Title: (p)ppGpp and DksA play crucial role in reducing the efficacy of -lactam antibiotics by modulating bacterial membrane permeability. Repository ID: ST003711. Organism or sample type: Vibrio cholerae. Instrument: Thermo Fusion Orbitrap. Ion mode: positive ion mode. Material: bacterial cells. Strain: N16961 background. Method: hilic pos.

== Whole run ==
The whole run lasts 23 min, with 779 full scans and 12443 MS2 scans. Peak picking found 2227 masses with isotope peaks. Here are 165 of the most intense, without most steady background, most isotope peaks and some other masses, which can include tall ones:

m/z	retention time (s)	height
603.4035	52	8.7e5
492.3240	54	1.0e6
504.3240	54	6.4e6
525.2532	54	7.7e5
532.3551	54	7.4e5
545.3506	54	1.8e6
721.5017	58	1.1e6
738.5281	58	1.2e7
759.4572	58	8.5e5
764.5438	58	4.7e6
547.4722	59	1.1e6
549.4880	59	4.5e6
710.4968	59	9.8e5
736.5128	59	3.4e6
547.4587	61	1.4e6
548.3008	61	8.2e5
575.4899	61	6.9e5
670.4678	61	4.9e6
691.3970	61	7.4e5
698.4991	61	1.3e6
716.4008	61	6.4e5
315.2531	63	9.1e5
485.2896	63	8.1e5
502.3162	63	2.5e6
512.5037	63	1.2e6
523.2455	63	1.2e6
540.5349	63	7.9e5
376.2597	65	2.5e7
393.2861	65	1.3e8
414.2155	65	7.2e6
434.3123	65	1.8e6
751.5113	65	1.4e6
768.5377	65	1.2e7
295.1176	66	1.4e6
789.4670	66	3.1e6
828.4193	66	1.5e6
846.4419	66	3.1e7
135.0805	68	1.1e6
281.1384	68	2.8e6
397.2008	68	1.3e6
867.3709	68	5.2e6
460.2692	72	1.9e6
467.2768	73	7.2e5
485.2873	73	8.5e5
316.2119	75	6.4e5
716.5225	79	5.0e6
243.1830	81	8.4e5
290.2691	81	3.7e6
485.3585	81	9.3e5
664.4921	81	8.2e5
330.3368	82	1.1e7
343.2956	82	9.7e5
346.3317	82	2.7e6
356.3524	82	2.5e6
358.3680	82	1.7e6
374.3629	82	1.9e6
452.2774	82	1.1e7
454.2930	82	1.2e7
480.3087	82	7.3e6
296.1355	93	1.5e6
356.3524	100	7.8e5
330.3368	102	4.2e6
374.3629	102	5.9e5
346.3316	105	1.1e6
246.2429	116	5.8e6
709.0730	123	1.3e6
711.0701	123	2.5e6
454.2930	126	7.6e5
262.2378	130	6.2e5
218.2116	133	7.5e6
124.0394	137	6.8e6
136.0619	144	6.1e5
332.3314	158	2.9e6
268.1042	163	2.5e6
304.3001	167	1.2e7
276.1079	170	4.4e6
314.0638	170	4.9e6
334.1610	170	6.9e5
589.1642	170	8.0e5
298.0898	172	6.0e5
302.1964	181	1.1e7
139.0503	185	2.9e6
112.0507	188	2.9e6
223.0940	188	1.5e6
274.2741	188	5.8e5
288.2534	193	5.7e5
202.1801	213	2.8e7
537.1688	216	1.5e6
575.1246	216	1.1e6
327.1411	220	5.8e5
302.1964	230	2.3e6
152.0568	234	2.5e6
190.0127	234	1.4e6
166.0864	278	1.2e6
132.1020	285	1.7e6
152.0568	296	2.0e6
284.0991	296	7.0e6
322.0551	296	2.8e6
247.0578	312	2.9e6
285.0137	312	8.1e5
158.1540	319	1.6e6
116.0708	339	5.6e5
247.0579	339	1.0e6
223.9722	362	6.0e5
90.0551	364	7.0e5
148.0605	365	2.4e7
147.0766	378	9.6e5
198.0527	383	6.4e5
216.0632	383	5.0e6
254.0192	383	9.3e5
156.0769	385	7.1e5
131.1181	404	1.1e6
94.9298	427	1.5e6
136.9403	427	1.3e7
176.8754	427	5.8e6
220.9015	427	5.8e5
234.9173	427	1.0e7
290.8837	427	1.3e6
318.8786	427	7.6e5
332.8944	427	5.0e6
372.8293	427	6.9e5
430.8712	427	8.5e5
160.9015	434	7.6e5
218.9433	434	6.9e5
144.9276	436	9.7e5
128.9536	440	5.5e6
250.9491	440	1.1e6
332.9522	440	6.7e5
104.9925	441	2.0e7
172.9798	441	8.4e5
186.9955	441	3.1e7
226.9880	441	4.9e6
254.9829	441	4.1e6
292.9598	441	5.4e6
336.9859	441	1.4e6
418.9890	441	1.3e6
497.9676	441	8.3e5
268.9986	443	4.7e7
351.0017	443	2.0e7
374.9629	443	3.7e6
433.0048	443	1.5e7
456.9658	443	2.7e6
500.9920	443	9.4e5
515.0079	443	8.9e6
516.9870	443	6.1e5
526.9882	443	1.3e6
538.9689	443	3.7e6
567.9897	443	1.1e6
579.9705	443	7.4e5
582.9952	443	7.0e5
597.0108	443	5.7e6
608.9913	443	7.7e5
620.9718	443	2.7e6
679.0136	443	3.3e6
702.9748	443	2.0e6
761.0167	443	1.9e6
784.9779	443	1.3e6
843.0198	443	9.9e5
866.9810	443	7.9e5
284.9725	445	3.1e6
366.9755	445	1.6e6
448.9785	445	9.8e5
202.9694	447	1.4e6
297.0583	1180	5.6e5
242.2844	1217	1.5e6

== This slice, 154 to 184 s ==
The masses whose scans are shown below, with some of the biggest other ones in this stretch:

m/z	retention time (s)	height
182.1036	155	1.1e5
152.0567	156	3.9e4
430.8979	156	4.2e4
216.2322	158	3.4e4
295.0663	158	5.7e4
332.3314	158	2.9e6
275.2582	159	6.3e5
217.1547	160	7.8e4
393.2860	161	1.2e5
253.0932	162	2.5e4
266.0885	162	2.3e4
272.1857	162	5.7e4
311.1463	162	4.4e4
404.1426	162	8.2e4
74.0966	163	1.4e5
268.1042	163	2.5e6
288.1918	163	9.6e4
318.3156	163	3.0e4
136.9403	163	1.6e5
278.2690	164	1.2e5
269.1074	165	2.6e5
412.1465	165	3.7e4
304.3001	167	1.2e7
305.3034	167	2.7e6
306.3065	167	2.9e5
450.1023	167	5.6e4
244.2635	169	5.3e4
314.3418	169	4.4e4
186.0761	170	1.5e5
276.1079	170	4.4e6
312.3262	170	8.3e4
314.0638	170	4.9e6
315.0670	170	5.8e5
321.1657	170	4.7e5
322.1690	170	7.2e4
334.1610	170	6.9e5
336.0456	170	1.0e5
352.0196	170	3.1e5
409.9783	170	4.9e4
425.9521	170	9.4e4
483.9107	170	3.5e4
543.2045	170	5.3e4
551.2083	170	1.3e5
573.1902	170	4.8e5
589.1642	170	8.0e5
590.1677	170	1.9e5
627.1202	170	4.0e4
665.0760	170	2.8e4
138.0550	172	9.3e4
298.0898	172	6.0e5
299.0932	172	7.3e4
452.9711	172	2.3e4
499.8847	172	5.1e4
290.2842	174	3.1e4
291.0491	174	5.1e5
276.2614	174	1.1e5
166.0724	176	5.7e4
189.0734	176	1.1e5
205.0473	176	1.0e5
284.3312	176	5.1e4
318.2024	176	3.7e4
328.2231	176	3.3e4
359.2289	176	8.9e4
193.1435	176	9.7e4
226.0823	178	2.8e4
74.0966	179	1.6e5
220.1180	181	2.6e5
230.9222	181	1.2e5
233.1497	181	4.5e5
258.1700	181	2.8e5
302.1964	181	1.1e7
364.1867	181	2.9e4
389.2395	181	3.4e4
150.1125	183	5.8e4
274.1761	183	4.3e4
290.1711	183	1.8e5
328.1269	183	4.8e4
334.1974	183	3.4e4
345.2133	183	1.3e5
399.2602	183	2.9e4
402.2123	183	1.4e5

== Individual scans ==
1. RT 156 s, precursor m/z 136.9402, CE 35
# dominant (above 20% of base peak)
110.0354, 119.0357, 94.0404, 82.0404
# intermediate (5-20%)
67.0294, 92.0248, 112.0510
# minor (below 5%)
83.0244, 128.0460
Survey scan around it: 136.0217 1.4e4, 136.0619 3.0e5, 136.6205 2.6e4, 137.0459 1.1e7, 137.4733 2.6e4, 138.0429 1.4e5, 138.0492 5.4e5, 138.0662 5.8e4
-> No annotation. The spectrum may be mixed.

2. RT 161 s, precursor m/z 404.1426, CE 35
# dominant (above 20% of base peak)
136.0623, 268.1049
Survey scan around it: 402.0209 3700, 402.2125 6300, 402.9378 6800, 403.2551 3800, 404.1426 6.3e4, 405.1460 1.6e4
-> No confident match or formula.

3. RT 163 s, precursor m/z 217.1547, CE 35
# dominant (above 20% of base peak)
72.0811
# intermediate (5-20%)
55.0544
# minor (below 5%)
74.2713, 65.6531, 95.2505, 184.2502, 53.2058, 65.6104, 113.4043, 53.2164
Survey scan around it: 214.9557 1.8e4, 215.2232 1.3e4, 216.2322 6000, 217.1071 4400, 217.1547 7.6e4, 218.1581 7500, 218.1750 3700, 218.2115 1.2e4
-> Tentative composition C10H21N2O3+. (p = 0.84). Class: Carboxylic acids and derivatives.
Fragment ions: 72.0811 C4H10N+; 55.0544 C4H7+
Chance of each structure for C10H20N2O3 [M+H]+: Valylvaline, CC(C)C(N)C(=O)NC(C(=O)O)C(C)C, p=18%; something else, p=82%

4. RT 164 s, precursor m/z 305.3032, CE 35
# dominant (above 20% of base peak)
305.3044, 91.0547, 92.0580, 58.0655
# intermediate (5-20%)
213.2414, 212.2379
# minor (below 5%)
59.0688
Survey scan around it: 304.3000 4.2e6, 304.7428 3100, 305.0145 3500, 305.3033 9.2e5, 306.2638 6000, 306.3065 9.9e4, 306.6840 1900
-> Composition C21H38N+; not identified further. (p = 0.98) Class: Benzene and substituted derivatives. What was isolated is the M+1 isotope of that ion.

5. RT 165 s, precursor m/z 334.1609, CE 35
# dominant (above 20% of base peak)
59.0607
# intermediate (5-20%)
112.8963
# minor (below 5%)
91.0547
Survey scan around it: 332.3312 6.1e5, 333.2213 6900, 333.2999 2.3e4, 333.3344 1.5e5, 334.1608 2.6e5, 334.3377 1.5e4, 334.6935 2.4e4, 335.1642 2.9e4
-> Ranked ion formulas (unconfirmed): C13H24N3O7+ 0.77. If right, neutral C13H23N3O7, [M+H]+.

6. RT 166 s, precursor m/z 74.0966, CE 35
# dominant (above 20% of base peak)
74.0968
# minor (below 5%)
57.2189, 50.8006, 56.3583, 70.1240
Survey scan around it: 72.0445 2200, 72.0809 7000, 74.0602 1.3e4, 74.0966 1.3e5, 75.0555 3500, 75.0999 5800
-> Composition C4H12N+; not identified further. This scan alone may not settle the call.

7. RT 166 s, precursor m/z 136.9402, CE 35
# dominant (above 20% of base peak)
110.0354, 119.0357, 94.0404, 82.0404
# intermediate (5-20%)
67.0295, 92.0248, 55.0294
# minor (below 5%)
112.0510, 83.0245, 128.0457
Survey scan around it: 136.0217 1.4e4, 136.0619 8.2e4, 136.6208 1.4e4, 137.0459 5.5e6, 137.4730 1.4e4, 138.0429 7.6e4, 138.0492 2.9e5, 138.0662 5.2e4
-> No confident match or formula. The spectrum may be mixed.

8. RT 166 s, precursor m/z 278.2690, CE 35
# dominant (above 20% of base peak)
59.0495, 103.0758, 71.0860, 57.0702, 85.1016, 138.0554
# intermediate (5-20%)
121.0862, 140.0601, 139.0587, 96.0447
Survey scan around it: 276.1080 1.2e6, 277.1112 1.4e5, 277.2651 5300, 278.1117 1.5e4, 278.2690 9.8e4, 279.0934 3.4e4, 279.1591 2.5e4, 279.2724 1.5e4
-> [M+NH4]+ of C15H32O3; a weak lead is 1-[2-(2-methoxyethoxy)ethoxy]decane, CCCCCCCCCCOCCOCCOC or something close to it. (p = 0.51). Class: Organooxygen compounds.
Fragment ions: 121.0862 C5H13O3+; 103.0758 C5H11O2+; 85.1016 C6H13+; 71.0860 C5H11+; 59.0495 C3H7O+; 57.0702 C4H9+

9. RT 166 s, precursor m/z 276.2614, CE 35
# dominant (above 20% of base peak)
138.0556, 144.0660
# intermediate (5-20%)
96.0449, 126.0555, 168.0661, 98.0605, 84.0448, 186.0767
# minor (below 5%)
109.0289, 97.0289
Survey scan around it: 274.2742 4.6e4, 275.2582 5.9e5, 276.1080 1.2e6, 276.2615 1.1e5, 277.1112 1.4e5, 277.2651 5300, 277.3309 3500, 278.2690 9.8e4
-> Tentative composition C16H35O3+. What was isolated is the M+1 isotope of that ion. The spectrum may be mixed.

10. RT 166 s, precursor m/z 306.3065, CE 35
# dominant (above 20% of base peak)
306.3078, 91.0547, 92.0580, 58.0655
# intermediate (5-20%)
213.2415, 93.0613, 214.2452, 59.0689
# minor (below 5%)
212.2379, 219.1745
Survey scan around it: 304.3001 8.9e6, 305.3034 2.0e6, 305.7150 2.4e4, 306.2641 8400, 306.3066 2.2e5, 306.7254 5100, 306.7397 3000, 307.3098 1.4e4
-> Unassigned.

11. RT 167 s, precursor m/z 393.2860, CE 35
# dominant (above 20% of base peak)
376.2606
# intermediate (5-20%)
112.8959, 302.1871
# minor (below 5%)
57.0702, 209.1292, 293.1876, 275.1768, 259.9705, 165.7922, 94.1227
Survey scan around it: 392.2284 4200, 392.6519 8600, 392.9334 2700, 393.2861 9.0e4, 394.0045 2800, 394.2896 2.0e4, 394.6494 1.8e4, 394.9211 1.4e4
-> [M+NH4]+ of C21H33N3O3; a weak lead is CC(C)(C)C(=O)Nc1cc(NC(=O)C(C)(C)C)cc(NC(=O)C(C)(C)C)c1 or something close to it. (p = 0.51). Class: Benzene and substituted derivatives.
Fragment ions: 376.2606 C21H34N3O3+ (NH3 lost); 57.0702 C4H9+
Chance of each structure for C21H33N3O3 [M+NH4]+: CC(C)(C)C(=O)Nc1cc(NC(=O)C(C)(C)C)cc(NC(=O)C(C)(C)C)c1, p=36%; something else, p=64%

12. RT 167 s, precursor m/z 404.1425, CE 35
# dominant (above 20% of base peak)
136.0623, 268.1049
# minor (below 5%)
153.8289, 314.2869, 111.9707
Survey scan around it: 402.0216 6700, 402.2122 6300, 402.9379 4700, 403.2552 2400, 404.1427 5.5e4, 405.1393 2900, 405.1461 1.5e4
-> No confident match or formula.

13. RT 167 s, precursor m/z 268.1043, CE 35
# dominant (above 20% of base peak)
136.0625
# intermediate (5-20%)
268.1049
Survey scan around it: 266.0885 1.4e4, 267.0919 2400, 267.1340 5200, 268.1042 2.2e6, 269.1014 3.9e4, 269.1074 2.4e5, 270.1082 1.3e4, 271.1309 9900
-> Composition C10H14N5O4+; not identified further. This scan alone may not settle the call. (p = 0.97).
Fragment ions: 268.1049 precursor; 136.0625 C5H6N5+
Chance of each structure for C10H13N5O4 [M+H]+: 2-(hydroxymethyl)-5-(2-imino-1H-purin-9-yl)oxolane-3,4-diol, N=c1nc2c(c[nH]1)ncn2C1OC(CO)C(O)C1O, p=14%; Adenosine, Nc1ncnc2c1ncn2C1OC(CO)C(O)C1O, p=6%; 2-(6-aminopurin-9-yl)-5-methoxyoxolane-3,4-diol, COC1OC(n2cnc3c(N)ncnc32)C(O)C1O, p=5%; something else, p=75%

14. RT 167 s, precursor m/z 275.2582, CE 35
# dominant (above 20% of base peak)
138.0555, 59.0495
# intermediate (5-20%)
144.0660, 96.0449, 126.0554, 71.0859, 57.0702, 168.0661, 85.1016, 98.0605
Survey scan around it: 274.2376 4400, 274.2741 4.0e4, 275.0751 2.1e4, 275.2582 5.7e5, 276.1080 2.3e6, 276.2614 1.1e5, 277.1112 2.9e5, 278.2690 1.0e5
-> Likely formula C16H34O3 ([M+H]+, ion C16H35O3+). Much of the strong signal is not assigned to this ion.

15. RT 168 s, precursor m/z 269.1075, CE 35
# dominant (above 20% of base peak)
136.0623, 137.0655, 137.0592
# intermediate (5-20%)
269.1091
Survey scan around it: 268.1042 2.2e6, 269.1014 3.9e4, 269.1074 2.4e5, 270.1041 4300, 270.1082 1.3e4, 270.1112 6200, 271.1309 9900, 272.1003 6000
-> Composition C10H14N5O4+; not identified further. What was isolated is the M+1 isotope of that ion. (p = 0.95)

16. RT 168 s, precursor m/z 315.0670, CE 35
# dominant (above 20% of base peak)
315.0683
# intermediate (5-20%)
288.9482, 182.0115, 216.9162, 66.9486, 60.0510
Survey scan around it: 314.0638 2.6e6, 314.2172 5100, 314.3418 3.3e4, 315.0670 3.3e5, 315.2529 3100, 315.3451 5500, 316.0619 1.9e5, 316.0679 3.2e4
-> Likely inorganic or metal-containing ion. (p = 0.65)

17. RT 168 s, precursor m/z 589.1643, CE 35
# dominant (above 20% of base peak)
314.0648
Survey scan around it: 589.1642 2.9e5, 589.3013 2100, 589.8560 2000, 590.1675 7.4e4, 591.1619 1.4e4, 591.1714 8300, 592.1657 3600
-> Composition C22H34KN2O14+; not identified further. Another ion of the same compound would help confirm this. (p = 0.92).
Fragment ions: 314.0648 C11H17KNO7+

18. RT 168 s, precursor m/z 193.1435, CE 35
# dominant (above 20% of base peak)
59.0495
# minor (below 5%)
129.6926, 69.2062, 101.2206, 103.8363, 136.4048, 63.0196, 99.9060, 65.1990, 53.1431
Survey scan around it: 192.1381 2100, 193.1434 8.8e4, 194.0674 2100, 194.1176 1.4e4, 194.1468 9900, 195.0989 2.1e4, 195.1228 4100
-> Composition C9H21O4+; not identified further. (p = 0.98).
Fragment ions: 59.0495 C3H7O+

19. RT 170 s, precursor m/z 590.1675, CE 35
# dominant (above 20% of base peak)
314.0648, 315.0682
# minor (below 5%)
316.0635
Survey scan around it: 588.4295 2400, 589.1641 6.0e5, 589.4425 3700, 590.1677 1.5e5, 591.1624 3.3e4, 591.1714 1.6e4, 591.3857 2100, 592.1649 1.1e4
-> Ranked ion formulas (unconfirmed): C19H32N3O18+ 0.66. If right, neutral C19H31N3O18, [M+H]+.

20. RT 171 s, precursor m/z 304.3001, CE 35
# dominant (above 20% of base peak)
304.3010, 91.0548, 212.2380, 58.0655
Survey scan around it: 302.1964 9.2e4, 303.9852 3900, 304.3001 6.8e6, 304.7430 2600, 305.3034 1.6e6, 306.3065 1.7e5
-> Benzododecinium, CCCCCCCCCCCC[N+](C)(C)Cc1ccccc1 or a close isomer (C21H38N, [M]+). (p = 0.97). Class: Benzene and substituted derivatives.
Fragment ions: 304.3010 precursor; 212.2380 C14H30N+ (C7H8 lost); 91.0548 C7H7+; 58.0655 C3H8N+

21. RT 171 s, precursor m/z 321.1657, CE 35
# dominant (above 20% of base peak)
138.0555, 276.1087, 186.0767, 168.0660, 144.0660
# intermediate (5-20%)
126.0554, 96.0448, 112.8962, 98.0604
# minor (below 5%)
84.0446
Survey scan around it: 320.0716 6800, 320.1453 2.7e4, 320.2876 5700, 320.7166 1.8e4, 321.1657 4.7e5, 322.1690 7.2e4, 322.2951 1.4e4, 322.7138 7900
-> Composition C13H25N2O7+; not identified further. (p = 1.00). Class: Organooxygen compounds.
Fragment ions: 276.1087 C11H18NO7+ (C2H7N lost); 186.0767 C8H12NO4+; 168.0660 C8H10NO3+; 144.0660 C6H10NO3+; 138.0555 C7H8NO2+; 126.0554 C6H8NO2+; 98.0604 C5H8NO+; 96.0448 C5H6NO+; 84.0446 C4H6NO+

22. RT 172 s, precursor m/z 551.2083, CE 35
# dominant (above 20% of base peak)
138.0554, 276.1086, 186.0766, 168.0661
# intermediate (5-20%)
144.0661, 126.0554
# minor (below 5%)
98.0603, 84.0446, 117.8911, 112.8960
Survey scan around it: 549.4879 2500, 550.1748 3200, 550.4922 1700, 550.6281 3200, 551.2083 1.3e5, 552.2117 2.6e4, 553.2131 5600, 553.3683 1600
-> Appears at about the same time as scan 17, and the two masses fit one molecule, C22H34N2O14, as [M+K]+ there and [M+H]+ here. That would make the ion C22H35N2O14+.
Fragment ions: 276.1086 C11H18NO7+; 186.0766 C8H12NO4+; 168.0661 C8H10NO3+; 144.0661 C6H10NO3+; 138.0554 C7H8NO2+; 126.0554 C6H8NO2+; 98.0603 C5H8NO+

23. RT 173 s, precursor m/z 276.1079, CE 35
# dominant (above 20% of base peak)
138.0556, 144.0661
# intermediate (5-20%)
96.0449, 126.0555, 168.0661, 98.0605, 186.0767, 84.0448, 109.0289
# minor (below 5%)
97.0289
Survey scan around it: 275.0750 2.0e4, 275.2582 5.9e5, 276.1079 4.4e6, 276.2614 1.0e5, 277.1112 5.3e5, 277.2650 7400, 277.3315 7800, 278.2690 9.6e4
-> Composition C11H18NO7+; not identified further. (p = 1.00). Class: Organooxygen compounds.
Fragment ions: 186.0767 C8H12NO4+ (C3H6O3 lost); 168.0661 C8H10NO3+; 144.0661 C6H10NO3+; 138.0556 C7H8NO2+; 126.0555 C6H8NO2+; 109.0289 C6H5O2+; 98.0605 C5H8NO+; 96.0449 C5H6NO+; 84.0448 C4H6NO+

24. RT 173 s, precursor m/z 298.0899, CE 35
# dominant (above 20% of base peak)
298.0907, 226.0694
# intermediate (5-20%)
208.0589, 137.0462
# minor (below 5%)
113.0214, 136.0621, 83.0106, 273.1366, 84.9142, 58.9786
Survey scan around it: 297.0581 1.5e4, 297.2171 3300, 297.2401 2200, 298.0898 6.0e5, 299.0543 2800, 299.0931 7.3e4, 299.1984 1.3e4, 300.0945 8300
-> Comes out with scan 23, and together they fit one molecule, C11H17NO7, as [M+H]+ there and [M+Na]+ here. That would make the ion C11H17NNaO7+.
Fragment ions: 298.0907 precursor; 226.0694 C8H13NNaO5+ (C3H4O2 lost); 208.0589 C8H11NNaO4+ (C3H6O3 lost); 113.0214 C3H6NaO3+; 83.0106 C2H4NaO2+
Chance of each structure for C11H17NO7 [M+Na]+: CC(O)=NC1C2OCC(O2)C(O)C1OC(C)C(=O)O, p=48%; CC(=O)NC1C2COC(O2)C(O)C1OC(C)C(=O)O, p=5%; something else, p=47%

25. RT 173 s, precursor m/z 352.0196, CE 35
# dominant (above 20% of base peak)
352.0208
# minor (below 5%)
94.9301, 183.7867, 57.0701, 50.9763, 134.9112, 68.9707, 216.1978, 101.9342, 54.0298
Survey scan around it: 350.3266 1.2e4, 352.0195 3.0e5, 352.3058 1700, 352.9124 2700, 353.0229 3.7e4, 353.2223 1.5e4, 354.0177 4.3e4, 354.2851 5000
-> Likely inorganic or metal-containing ion. (p = 0.65)

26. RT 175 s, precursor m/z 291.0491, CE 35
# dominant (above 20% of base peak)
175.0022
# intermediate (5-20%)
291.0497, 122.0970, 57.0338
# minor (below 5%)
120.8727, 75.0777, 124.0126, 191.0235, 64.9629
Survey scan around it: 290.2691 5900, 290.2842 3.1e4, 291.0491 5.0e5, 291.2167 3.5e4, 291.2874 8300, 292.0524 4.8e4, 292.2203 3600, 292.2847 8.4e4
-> Ranked ion formulas (unconfirmed): C8H12N4O6P+ 0.61. If right, neutral C8H11N4O6P, [M+H]+.

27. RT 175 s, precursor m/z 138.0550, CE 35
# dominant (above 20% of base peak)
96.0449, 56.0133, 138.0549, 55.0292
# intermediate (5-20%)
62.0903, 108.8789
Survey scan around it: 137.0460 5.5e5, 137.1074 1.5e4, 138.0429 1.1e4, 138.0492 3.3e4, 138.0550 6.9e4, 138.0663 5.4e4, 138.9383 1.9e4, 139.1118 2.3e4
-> Appears at about the same time as scan 21, which has this ion among its fragments, so it may be a piece broken off in the ion source. Going by this scan only: Mass differences fit C2H2O to 96.0449. Ranked ion formulas (unconfirmed): C7H8NO2+ 0.67. Under C7H8NO2+: fragments: 96.0449 C5H6NO+, 56.0133 C2H2NO+. The spectrum may be mixed.

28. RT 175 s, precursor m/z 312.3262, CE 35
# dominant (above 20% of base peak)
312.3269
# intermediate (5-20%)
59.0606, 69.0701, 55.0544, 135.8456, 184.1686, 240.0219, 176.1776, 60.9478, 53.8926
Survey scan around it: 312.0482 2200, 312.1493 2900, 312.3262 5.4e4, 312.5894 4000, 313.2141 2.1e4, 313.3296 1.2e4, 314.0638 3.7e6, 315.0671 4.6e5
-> Composition C20H42NO+; not identified further. This scan alone may not settle the call.

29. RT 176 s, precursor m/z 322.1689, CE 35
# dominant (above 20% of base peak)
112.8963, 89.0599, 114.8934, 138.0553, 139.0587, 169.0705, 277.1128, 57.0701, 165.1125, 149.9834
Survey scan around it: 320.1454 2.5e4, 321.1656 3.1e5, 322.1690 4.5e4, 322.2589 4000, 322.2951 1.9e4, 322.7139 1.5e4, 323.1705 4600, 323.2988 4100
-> Composition C13H25N2O7+; not identified further. What was isolated is the M+1 isotope of that ion.

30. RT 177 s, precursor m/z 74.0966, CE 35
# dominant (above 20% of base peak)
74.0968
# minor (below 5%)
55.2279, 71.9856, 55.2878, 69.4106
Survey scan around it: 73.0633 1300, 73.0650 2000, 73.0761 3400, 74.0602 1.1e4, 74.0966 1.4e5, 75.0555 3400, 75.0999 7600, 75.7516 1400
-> Composition C4H12N+; not identified further. This scan alone may not settle the call.

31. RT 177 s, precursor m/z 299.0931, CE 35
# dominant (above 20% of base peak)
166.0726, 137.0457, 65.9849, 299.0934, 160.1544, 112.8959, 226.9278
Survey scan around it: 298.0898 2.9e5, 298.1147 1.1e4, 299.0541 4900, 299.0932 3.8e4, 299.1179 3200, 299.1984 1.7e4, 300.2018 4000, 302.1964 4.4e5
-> Tentative composition C11H17NNaO7+. What was isolated is the M+1 isotope of that ion.

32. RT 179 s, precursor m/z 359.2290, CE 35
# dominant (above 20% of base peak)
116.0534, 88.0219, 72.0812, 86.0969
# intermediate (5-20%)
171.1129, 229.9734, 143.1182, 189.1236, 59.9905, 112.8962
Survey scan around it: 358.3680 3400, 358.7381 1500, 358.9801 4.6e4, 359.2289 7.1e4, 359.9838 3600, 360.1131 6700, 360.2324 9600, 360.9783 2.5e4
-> Likely formula C16H30N4O5 ([M+H]+, ion C16H31N4O5+). Much of the strong signal is not assigned to this ion.

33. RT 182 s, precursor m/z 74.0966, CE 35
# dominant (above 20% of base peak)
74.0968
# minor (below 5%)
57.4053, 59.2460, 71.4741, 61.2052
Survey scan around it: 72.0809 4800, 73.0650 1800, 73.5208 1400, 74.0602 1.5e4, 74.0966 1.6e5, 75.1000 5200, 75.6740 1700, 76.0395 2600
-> Tentative composition C4H12N+. This scan alone may not settle the call.

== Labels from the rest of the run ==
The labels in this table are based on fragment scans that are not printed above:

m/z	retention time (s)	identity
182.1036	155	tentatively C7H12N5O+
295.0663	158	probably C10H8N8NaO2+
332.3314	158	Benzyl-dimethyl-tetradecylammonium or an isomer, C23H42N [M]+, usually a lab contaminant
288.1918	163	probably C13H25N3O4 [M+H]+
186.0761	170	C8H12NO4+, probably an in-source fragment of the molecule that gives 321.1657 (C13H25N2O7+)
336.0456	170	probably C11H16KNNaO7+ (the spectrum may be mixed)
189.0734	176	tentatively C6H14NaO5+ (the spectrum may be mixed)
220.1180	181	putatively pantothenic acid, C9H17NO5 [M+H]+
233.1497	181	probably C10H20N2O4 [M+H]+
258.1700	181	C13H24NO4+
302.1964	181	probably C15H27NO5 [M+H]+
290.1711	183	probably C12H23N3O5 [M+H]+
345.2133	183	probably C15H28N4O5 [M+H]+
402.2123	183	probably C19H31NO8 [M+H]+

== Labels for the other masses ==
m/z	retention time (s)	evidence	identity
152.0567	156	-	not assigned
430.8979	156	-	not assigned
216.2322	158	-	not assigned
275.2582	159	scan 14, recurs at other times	probably C16H34O3 [M+H]+ (the spectrum may be mixed) (perhaps background, or a peak's tail)
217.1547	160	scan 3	tentatively C10H21N2O3+
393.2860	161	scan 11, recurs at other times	tentatively CC(C)(C)C(=O)Nc1cc(NC(=O)C(C)(C)C)cc(NC(=O)C(C)(C)C)c1 or an isomer, C21H33N3O3 [M+NH4]+, usually a lab contaminant (perhaps background, or a peak's tail)
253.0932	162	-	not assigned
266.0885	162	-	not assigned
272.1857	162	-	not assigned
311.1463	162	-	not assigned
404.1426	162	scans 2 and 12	not assigned
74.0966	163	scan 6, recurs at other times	probably C4H12N+ (perhaps background, or a peak's tail)
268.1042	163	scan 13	probably C10H14N5O4+
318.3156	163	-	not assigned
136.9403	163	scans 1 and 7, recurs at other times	not assigned (perhaps background, or a peak's tail)
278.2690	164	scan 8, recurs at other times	tentatively 1-[2-(2-methoxyethoxy)ethoxy]decane or an isomer, C15H32O3 [M+NH4]+, usually a lab contaminant (perhaps background, or a peak's tail)
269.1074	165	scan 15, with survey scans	probably an isotope peak of 268.1042
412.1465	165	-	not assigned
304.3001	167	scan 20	Benzododecinium or an isomer, C21H38N [M]+, usually a lab contaminant
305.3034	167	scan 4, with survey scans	probably an isotope peak of 304.3001
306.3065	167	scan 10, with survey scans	probably an isotope peak of 304.3001
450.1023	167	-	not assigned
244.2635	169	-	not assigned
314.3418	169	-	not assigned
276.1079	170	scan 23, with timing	probably [M+H]+ of the molecule that gives 298.0898 (C11H17NO7)
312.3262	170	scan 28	probably C20H42NO+
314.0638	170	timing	probably [M+K]+ of the molecule that gives 298.0898 (C11H17NO7)
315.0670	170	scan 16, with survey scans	probably an isotope peak of 314.0638
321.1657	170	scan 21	C13H25N2O7+
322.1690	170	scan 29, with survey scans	probably an isotope peak of 321.1657
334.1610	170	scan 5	not assigned
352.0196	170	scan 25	probably an inorganic or metal-containing ion
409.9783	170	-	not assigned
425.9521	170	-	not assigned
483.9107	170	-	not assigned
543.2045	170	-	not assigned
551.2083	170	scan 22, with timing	probably [2M+H]+ of the molecule that gives 298.0898 (C11H17NO7)
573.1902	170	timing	probably [2M+Na]+ of the molecule that gives 298.0898 (C11H17NO7)
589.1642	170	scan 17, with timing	probably [2M+K]+ of the molecule that gives 298.0898 (C11H17NO7)
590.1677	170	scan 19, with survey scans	probably an isotope peak of 589.1642
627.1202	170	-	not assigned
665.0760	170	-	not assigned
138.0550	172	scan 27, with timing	probably an in-source fragment of the molecule that gives 321.1657 (C13H25N2O7+)
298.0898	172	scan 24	probably C11H17NO7 [M+Na]+
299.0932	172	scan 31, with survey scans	probably an isotope peak of 298.0898
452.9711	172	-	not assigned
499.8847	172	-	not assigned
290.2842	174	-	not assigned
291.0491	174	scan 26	not assigned
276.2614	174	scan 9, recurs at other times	perhaps an isotope peak of C16H35O3+ (perhaps background, or a peak's tail)
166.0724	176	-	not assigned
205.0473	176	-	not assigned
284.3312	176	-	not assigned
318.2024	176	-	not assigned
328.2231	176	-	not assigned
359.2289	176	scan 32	probably C16H30N4O5 [M+H]+ (the spectrum may be mixed)
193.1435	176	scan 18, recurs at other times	C9H21O4+ (perhaps background, or a peak's tail)
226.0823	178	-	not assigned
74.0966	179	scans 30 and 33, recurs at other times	probably C4H12N+ (perhaps background, or a peak's tail)
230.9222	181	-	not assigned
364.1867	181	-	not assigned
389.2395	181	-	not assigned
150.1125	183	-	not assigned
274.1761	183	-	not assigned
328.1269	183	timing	probably [M+K]+ of the molecule that gives 290.1711 (C12H23N3O5)
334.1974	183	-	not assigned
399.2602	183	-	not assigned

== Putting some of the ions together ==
- At 172 s, 6 masses probably come from one molecule, C11H17NO7: 298.0898 [M+Na]+, 276.1079 [M+H]+, 314.0638 [M+K]+, 551.2083 [2M+H]+, 573.1902 [2M+Na]+ and 589.1642 [2M+K]+.
- At 183 s, 2 masses probably come from one molecule, C12H23N3O5: 290.1711 [M+H]+ and 328.1269 [M+K]+.